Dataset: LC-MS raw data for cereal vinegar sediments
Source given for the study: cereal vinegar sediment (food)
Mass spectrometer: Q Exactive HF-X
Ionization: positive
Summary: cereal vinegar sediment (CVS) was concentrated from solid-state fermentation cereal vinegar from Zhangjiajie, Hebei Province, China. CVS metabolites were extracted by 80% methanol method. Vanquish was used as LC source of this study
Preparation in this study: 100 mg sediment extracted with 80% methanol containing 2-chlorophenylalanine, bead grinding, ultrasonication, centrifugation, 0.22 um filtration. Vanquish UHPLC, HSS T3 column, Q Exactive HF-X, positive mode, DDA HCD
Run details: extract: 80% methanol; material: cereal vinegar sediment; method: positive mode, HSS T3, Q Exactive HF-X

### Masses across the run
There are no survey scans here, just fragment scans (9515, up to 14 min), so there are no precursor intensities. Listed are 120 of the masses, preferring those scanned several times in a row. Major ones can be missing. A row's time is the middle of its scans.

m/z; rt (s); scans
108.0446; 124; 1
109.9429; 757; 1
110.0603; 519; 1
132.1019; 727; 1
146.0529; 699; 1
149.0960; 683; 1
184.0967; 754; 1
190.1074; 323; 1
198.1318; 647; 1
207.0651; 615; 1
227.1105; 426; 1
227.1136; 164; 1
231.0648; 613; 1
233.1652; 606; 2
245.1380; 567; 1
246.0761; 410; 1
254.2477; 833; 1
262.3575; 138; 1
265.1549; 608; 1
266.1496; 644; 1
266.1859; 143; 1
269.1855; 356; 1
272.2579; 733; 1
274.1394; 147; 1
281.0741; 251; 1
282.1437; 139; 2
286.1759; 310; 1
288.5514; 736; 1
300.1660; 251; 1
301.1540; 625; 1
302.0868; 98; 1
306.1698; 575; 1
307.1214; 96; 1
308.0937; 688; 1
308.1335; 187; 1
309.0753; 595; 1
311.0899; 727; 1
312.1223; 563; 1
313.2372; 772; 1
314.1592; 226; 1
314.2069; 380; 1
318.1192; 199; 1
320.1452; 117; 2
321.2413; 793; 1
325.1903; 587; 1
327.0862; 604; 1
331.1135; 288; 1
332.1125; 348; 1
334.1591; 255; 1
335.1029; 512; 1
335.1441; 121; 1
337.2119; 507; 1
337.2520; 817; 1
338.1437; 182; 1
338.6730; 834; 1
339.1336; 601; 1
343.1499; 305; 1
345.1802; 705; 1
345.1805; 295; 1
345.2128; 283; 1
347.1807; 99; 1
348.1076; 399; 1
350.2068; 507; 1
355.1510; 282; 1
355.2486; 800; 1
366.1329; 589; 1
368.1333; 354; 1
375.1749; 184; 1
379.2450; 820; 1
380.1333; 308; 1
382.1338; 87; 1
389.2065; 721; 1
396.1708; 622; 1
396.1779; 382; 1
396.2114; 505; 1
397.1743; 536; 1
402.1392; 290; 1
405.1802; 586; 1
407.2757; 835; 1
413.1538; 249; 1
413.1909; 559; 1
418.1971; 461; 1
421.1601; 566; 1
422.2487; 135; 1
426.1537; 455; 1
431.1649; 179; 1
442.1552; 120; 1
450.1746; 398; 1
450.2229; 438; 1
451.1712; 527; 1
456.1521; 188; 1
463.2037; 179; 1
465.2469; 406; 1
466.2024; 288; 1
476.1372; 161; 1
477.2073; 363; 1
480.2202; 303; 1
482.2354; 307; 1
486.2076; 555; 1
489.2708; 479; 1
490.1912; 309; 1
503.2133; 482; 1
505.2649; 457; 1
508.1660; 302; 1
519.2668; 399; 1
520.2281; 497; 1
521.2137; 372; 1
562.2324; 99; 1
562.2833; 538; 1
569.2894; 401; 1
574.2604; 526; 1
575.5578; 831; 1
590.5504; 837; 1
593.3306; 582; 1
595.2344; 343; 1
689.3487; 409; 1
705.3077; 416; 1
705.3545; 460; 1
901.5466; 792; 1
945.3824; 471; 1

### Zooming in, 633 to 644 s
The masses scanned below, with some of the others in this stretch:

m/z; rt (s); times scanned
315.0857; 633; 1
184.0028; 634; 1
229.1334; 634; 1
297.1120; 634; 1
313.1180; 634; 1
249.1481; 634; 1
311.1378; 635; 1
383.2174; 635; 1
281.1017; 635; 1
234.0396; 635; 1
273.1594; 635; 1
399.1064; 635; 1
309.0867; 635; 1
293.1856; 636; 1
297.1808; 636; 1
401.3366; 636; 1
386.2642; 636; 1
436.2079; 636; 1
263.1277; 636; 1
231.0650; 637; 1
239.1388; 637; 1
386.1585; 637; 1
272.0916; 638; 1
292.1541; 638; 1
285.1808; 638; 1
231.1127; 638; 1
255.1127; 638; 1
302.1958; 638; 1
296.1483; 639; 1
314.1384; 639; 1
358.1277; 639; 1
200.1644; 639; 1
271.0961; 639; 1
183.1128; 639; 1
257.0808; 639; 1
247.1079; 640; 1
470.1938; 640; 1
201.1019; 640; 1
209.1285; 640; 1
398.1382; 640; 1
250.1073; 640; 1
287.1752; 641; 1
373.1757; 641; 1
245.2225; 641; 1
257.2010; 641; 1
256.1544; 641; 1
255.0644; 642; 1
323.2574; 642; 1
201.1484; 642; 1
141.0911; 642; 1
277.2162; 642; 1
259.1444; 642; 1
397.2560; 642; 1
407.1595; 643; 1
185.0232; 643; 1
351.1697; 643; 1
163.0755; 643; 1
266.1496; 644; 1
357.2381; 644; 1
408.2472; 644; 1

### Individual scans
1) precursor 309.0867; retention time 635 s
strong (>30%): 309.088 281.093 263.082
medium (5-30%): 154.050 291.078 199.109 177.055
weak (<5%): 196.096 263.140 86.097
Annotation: C17H13N2O4+; most likely C17H12N2O4 as [M+H]+. No structure assigned.
Peaks:
- 154.050 = C7H8NO3+ (C10H5NO lost)
- 177.055 = C10H9O3+ (C7H4N2O lost)
- 263.082 = C16H11N2O2+ (CH2O2 lost)
- 281.093 = C16H13N2O3+ (CO lost)
- 291.078 = C17H11N2O3+ (H2O lost)
- 309.088 = C17H13N2O4+ precursor
Ranked candidates for C17H12N2O4 [M+H]+:
- 0.10 Flazin, O=C(O)c1cc2c([nH]c3ccccc32)c(-c2ccc(CO)o2)n1
- 0.90 none of these

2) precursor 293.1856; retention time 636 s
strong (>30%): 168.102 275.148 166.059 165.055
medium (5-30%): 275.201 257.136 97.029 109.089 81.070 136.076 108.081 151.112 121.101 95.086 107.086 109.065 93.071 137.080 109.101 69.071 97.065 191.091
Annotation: Best ion formula, uncertain: C16H25N2O3+.
Peaks:
- 69.071 = C5H9+
- 81.070 = C6H9+
- 93.071 = C7H9+
- 95.086 = C7H11+ (C9H14N2O3 lost)
- 97.029 = C5H5O2+ (C11H20N2O lost)
- 97.065 = C6H9O+ (C10H16N2O2 lost)
- 107.086 = C8H11+ (C8H14N2O3 lost)
- 108.081 = C7H10N+ (C9H15NO3 lost)
- 109.065 = C7H9O+ (C9H16N2O2 lost)
- 109.101 = C8H13+ (C8H12N2O3 lost)
- 121.101 = C9H13+ (C7H12N2O3 lost)
- 136.076 = C8H10NO+ (C8H15NO2 lost)
- 151.112 = C10H15O+ (C6H10N2O2 lost)
- 165.055 = C9H9O3+ (C7H16N2 lost)
- 168.102 = C9H14NO2+ (C7H11NO lost)

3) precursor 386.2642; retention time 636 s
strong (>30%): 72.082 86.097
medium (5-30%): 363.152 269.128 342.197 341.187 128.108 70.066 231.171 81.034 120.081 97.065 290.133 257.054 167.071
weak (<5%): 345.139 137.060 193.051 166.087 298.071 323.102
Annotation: C19H36N3O5+; most likely C19H35N3O5 as [M+H]+. No structure assigned.
Peaks:
- 70.066 = C4H8N+
- 72.082 = C4H10N+
- 81.034 = C5H5O+
- 86.097 = C5H12N+
- 97.065 = C6H9O+
- 120.081 = C8H10N+
- 128.108 = C7H14NO+
- 137.060 = C8H9O2+
- 166.087 = C9H12NO2+
- 167.071 = C9H11O3+
- 193.051 = C10H9O4+
- 231.171 = C11H23N2O3+ (C8H13NO2 lost)

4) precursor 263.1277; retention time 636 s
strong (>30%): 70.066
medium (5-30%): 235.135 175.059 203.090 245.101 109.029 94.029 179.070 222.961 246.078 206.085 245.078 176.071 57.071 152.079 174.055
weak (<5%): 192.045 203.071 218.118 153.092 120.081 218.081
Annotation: Low-mass fragments fit 109.029 C6H5O2+, 70.066 C4H8N+, 57.071 C4H9+. Commonly read as 70.066 (proline immonium), though other structures fit.

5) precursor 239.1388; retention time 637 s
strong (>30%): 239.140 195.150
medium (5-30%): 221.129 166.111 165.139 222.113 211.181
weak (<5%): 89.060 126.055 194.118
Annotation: Ion formula C12H19N2O3+; adduct and structure open.
Peaks:
- 126.055 = C6H8NO2+ (C6H11NO lost)
- 165.139 = C10H17N2+ (C2H2O3 lost)
- 194.118 = C11H16NO2+ (CH3NO lost)
- 195.150 = C11H19N2O+ (CO2 lost)
- 221.129 = C12H17N2O2+ (H2O lost)
- 222.113 = C12H16NO3+ (NH3 lost)
- 239.140 = C12H19N2O3+ precursor

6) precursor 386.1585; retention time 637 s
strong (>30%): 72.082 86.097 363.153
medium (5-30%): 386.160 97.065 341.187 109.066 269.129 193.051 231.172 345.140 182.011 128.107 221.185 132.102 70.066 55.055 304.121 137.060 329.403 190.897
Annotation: Low-mass fragments fit 128.107 C7H14NO+, 109.066 C7H9O+, 97.065 C6H9O+, 86.097 C5H12N+, 72.082 C4H10N+, 70.066 C4H8N+. Commonly read as 86.097 (leucine or isoleucine immonium), though other structures fit.

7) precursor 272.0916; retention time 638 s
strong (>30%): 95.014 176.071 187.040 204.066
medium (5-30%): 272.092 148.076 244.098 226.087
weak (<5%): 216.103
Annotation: C15H14NO4+; most likely C15H13NO4 as [M+H]+. No structure assigned.
Peaks:
- 95.014 = C5H3O2+ (C10H11NO2 lost)
- 148.076 = C9H10NO+ (C6H4O3 lost)
- 176.071 = C10H10NO2+ (C5H4O2 lost)
- 187.040 = C11H7O3+ (C4H7NO lost)
- 204.066 = C11H10NO3+ (C4H4O lost)
- 216.103 = C13H14NO2+ (C2O2 lost)
- 226.087 = C14H12NO2+ (CH2O2 lost)
- 244.098 = C14H14NO3+ (CO lost)
- 272.092 = C15H14NO4+ precursor

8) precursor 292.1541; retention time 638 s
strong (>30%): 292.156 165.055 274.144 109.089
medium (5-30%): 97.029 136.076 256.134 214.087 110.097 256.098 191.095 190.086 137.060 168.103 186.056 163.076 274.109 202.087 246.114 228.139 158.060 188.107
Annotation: Ion formula C16H22NO4+; adduct and structure open.
Peaks:
- 97.029 = C5H5O2+ (C11H17NO2 lost)
- 110.097 = C7H12N+ (C9H10O4 lost)
- 136.076 = C8H10NO+ (C8H12O3 lost)
- 137.060 = C8H9O2+ (C8H13NO2 lost)
- 158.060 = C10H8NO+ (C6H14O3 lost)
- 163.076 = C10H11O2+ (C6H11NO2 lost)
- 165.055 = C9H9O3+ (C7H13NO lost)
- 168.103 = C9H14NO2+ (C7H8O2 lost)
- 188.107 = C12H14NO+ (C4H8O3 lost)
- 190.086 = C11H12NO2+ (C5H10O2 lost)
- 191.095 = C11H13NO2+•
- 202.087 = C12H12NO2+ (C4H10O2 lost)
- 214.087 = C13H12NO2+
- 228.139 = C15H18NO+ (CH2O2 + H2O lost)
- 246.114 = C14H16NO3+ (C2H6O lost)
- 256.134 = C16H18NO2+ (2 H2O lost)
- 274.144 = C16H20NO3+ (H2O lost)
- 292.156 = C16H22NO4+ precursor

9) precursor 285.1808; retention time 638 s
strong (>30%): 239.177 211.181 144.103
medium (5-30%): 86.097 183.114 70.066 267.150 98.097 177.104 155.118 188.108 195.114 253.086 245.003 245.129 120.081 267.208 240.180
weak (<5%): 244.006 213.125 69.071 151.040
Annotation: C14H25N2O4+; most likely C14H24N2O4 as [M+H]+. No structure assigned.
Peaks:
- 69.071 = C5H9+
- 70.066 = C4H8N+
- 86.097 = C5H12N+ (C9H13NO4 lost)
- 98.097 = C6H12N+ (C8H13NO4 lost)
- 120.081 = C8H10N+ (C6H15NO4 lost)
- 144.103 = C7H14NO2+ (C7H11NO2 lost)
- 151.040 = C8H7O3+
- 155.118 = C8H15N2O+ (C6H10O3 lost)
- 183.114 = C9H15N2O2+ (C5H10O2 lost)
- 188.108 = C12H14NO+
- 195.114 = C10H15N2O2+ (C4H10O2 lost)
- 211.181 = C12H23N2O+ (C2H2O3 lost)
- 213.125 = C10H17N2O3+ (C4H8O lost)
- 239.177 = C13H23N2O2+ (CH2O2 lost)

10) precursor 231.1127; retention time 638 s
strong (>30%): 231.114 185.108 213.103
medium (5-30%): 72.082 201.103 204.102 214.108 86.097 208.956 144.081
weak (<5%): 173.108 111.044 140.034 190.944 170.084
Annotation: C13H15N2O2+; most likely C13H14N2O2 as [M+H]+. No structure assigned.
Peaks:
- 72.082 = C4H10N+ (C9H5NO2 lost)
- 111.044 = C6H7O2+ (C7H8N2 lost)
- 144.081 = C10H10N+ (C3H5NO2 lost)
- 173.108 = C11H13N2+ (C2H2O2 lost)
- 185.108 = C12H13N2+ (CH2O2 lost)
- 201.103 = C12H13N2O+ (CH2O lost)
- 204.102 = C12H14NO2+ (HCN lost)
- 213.103 = C13H13N2O+ (H2O lost)
- 231.114 = C13H15N2O2+ precursor

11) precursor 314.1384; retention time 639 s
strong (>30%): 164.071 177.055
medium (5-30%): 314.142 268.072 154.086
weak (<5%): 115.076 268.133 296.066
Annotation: C18H20NO4+; most likely C18H19NO4 as [M+H]+. No structure assigned.
Peaks:
- 115.076 = C6H11O2+ (C12H9NO2 lost)
- 154.086 = C8H12NO2+ (C10H8O2 lost)
- 164.071 = C9H10NO2+ (C9H10O2 lost)
- 177.055 = C10H9O3+ (C8H11NO lost)
- 314.142 = C18H20NO4+ precursor

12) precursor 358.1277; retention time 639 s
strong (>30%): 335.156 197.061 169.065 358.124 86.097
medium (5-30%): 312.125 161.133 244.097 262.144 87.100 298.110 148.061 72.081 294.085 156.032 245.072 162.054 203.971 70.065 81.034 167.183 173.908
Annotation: Mass differences fit CH2O2 to 312.125. Low-mass fragments fit 161.133 C12H17+, 86.097 C5H12N+, 81.034 C5H5O+, 72.081 C4H10N+, 70.065 C4H8N+. Commonly read as 86.097 (leucine or isoleucine immonium), though other structures fit.

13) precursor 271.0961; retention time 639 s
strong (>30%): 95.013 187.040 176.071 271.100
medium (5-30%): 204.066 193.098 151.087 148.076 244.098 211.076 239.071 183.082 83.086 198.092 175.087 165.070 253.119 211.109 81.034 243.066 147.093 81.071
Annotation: Ion formula C16H15O4+; adduct and structure open.
Peaks:
- 81.034 = C5H5O+ (C11H10O3 lost)
- 81.071 = C6H9+ (C10H6O4 lost)
- 95.013 = C5H3O2+ (C11H12O2 lost)
- 165.070 = C13H9+ (C3H6O4 lost)
- 183.082 = C13H11O+ (C3H4O3 lost)
- 187.040 = C11H7O3+ (C5H8O lost)
- 211.076 = C14H11O2+ (C2H4O2 lost)
- 239.071 = C15H11O3+ (CH4O lost)
- 243.066 = C14H11O4+ (C2H4 lost)
- 271.100 = C16H15O4+ precursor

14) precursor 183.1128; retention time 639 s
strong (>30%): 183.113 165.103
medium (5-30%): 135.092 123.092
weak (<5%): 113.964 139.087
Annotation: Ion formula C9H15N2O2+; adduct and structure open.
Peaks:
- 123.092 = C7H11N2+ (C2H4O2 lost)
- 135.092 = C8H11N2+ (CH4O2 lost)
- 139.087 = C7H11N2O+ (C2H4O lost)
- 165.103 = C9H13N2O+ (H2O lost)
- 183.113 = C9H15N2O2+ precursor

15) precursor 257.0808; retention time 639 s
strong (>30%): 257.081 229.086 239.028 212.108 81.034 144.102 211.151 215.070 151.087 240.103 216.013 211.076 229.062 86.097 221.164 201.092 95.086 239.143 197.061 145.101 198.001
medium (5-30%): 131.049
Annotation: Mass differences fit CO to 229.086, C2H2O to 215.070, CH2O2 to 211.076, C2H4O2 to 197.061. Low-mass fragments fit 151.087 C8H11N2O+, 86.097 C5H12N+, 81.034 C5H5O+. Commonly read as 86.097 (leucine or isoleucine immonium), though other structures fit.

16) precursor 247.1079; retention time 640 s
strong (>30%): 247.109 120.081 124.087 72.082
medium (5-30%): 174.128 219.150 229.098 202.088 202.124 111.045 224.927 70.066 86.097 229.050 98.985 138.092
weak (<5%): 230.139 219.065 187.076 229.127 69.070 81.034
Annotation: Ion formula C13H15N2O3+; adduct and structure open.
Peaks:
- 69.070 = C5H9+ (C8H6N2O3 lost)
- 70.066 = C4H8N+ (C9H7NO3 lost)
- 72.082 = C4H10N+ (C9H5NO3 lost)
- 81.034 = C5H5O+ (C8H10N2O2 lost)
- 111.045 = C6H7O2+ (C7H8N2O lost)
- 120.081 = C8H10N+ (C5H5NO3 lost)
- 138.092 = C8H12NO+ (C5H3NO2 lost)
- 187.076 = C12H11O2+ (CH4N2O lost)
- 202.088 = C12H12NO2+ (CH3NO lost)
- 229.098 = C13H13N2O2+ (H2O lost)
- 247.109 = C13H15N2O3+ precursor

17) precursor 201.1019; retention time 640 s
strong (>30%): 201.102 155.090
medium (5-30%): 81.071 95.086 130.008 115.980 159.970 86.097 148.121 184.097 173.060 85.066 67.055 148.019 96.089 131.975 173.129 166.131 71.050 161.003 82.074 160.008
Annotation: Best ion formula, uncertain: C12H13N2O+. Possibly formed in the source.

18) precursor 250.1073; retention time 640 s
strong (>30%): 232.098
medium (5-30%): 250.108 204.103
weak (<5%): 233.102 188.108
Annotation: Ion formula C13H16NO4+; adduct and structure open.
Peaks:
- 188.108 = C12H14NO+ (CH2O3 lost)
- 204.103 = C12H14NO2+ (CH2O2 lost)
- 232.098 = C13H14NO3+ (H2O lost)
- 250.108 = C13H16NO4+ precursor

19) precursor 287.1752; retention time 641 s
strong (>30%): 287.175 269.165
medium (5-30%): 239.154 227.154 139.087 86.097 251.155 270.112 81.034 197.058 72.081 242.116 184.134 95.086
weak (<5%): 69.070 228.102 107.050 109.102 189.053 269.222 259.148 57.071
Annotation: Best ion formula, uncertain: C17H23N2O2+.
Peaks:
- 57.071 = C4H9+
- 69.070 = C5H9+
- 72.081 = C4H10N+
- 81.034 = C5H5O+
- 86.097 = C5H12N+
- 95.086 = C7H11+ (C10H12N2O2 lost)
- 107.050 = C7H7O+ (C10H16N2O lost)
- 109.102 = C8H13+ (C9H10N2O2 lost)
- 139.087 = C7H11N2O+ (C10H12O lost)
- 184.134 = C10H18NO2+ (C7H5N lost)
- 239.154 = C16H19N2+ (CH4O2 lost)
- 251.155 = C17H19N2+ (2 H2O lost)
- 269.165 = C17H21N2O+ (H2O lost)
- 287.175 = C17H23N2O2+ precursor

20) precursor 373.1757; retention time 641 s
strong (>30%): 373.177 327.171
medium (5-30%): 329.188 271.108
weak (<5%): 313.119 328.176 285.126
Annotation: Best ion formula, uncertain: C20H25N2O5+.
Peaks:
- 271.108 = C15H15N2O3+ (C5H10O2 lost)
- 313.119 = C17H17N2O4+ (C3H8O lost)
- 327.171 = C19H23N2O3+ (CH2O2 lost)
- 329.188 = C19H25N2O3+ (CO2 lost)
- 373.177 = C20H25N2O5+ precursor

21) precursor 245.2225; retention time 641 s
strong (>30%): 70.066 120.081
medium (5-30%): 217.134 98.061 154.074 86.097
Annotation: Best ion formula, uncertain: C13H29N2O2+.
Peaks:
- 70.066 = C4H8N+ (C9H21NO2 lost)
- 86.097 = C5H12N+ (C8H17NO2 lost)
- 98.061 = C5H8NO+
- 120.081 = C8H10N+

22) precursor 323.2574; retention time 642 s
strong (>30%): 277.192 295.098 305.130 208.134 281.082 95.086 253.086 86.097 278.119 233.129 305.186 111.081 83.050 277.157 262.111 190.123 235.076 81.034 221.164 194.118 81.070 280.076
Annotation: Low-mass fragments fit 111.081 C7H11O+, 95.086 C7H11+, 86.097 C5H12N+, 83.050 C5H7O+, 81.070 C6H9+, 81.034 C5H5O+. Commonly read as 86.097 (leucine or isoleucine immonium), though other structures fit.

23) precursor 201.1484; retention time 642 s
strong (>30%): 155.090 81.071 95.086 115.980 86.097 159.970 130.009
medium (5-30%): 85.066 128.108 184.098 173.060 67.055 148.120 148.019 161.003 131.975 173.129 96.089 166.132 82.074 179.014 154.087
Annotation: Low-mass fragments fit 173.129 C8H17N2O2+, 128.108 C7H14NO+, 95.086 C7H11+, 85.066 C5H9O+, 81.071 C6H9+, 67.055 C5H7+.

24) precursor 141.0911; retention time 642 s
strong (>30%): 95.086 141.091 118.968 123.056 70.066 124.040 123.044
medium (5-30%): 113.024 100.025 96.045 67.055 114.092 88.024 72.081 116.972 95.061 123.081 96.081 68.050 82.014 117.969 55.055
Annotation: Mass differences fit H2O to 123.081, CH2O2 to 95.086. Low-mass fragments fit 123.081 C8H11O+, 96.081 C6H10N+, 96.045 C5H6NO+, 95.086 C7H11+, 95.061 C5H7N2+, 72.081 C4H10N+, 70.066 C4H8N+, 68.050 C4H6N+, 67.055 C5H7+, 55.055 C4H7+. Commonly read as 70.066 (proline immonium), though other structures fit.

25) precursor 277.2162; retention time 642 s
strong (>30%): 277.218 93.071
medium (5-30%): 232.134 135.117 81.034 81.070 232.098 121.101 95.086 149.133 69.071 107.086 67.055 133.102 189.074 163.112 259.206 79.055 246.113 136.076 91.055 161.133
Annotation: Ion formula C18H29O2+; adduct and structure open.
Peaks:
- 67.055 = C5H7+
- 69.071 = C5H9+
- 79.055 = C6H7+ (C12H22O2 lost)
- 81.034 = C5H5O+ (C13H24O lost)
- 81.070 = C6H9+ (C12H20O2 lost)
- 91.055 = C7H7+ (C11H22O2 lost)
- 93.071 = C7H9+ (C11H20O2 lost)
- 95.086 = C7H11+ (C11H18O2 lost)
- 107.086 = C8H11+ (C10H18O2 lost)
- 121.101 = C9H13+ (C9H16O2 lost)
- 133.102 = C10H13+ (C8H16O2 lost)
- 135.117 = C10H15+ (C8H14O2 lost)
- 149.133 = C11H17+ (C7H12O2 lost)
- 161.133 = C12H17+ (C6H12O2 lost)
- 163.112 = C11H15O+ (C7H14O lost)
- 259.206 = C18H27O+ (H2O lost)
- 277.218 = C18H29O2+ precursor

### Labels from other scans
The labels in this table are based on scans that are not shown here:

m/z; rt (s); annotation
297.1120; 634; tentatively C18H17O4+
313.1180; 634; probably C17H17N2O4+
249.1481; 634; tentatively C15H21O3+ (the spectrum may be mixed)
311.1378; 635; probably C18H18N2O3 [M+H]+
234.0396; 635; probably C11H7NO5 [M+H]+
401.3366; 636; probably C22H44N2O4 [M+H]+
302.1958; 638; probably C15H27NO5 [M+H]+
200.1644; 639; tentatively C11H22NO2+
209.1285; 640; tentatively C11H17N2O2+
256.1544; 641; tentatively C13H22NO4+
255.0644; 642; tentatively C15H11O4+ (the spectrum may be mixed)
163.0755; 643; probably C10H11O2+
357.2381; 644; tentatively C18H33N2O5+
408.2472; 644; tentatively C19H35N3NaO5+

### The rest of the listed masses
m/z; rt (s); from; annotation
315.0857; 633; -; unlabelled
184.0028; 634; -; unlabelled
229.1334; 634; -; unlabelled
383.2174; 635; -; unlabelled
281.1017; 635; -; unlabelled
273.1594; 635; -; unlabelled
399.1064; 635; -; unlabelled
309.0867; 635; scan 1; probably C17H12N2O4 [M+H]+
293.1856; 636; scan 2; tentatively C16H25N2O3+
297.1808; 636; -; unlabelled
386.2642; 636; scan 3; probably C19H35N3O5 [M+H]+
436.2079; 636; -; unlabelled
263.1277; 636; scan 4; unlabelled
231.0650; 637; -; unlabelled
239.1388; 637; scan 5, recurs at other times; C12H19N2O3+ (perhaps background, or a peak's tail)
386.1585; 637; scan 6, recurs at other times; unlabelled (perhaps background, or a peak's tail)
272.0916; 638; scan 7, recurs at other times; probably C15H13NO4 [M+H]+ (perhaps background, or a peak's tail)
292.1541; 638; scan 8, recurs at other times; C16H22NO4+ (perhaps background, or a peak's tail)
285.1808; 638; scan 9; probably C14H24N2O4 [M+H]+
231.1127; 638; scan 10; probably C13H14N2O2 [M+H]+
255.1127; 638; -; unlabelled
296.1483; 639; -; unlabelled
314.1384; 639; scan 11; probably C18H19NO4 [M+H]+
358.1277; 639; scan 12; unlabelled
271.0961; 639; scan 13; C16H15O4+
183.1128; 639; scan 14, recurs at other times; C9H15N2O2+ (perhaps background, or a peak's tail)
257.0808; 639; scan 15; unlabelled
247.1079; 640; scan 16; C13H15N2O3+
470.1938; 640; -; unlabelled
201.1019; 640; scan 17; tentatively C12H13N2O+
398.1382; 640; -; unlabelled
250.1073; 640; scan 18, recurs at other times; C13H16NO4+ (perhaps background, or a peak's tail)
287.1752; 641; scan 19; tentatively C17H23N2O2+
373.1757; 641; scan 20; tentatively C20H25N2O5+
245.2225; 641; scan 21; tentatively C13H29N2O2+
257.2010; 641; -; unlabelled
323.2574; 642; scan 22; unlabelled
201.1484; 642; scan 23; unlabelled
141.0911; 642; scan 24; unlabelled
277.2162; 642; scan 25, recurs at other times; C18H29O2+ (perhaps background, or a peak's tail)
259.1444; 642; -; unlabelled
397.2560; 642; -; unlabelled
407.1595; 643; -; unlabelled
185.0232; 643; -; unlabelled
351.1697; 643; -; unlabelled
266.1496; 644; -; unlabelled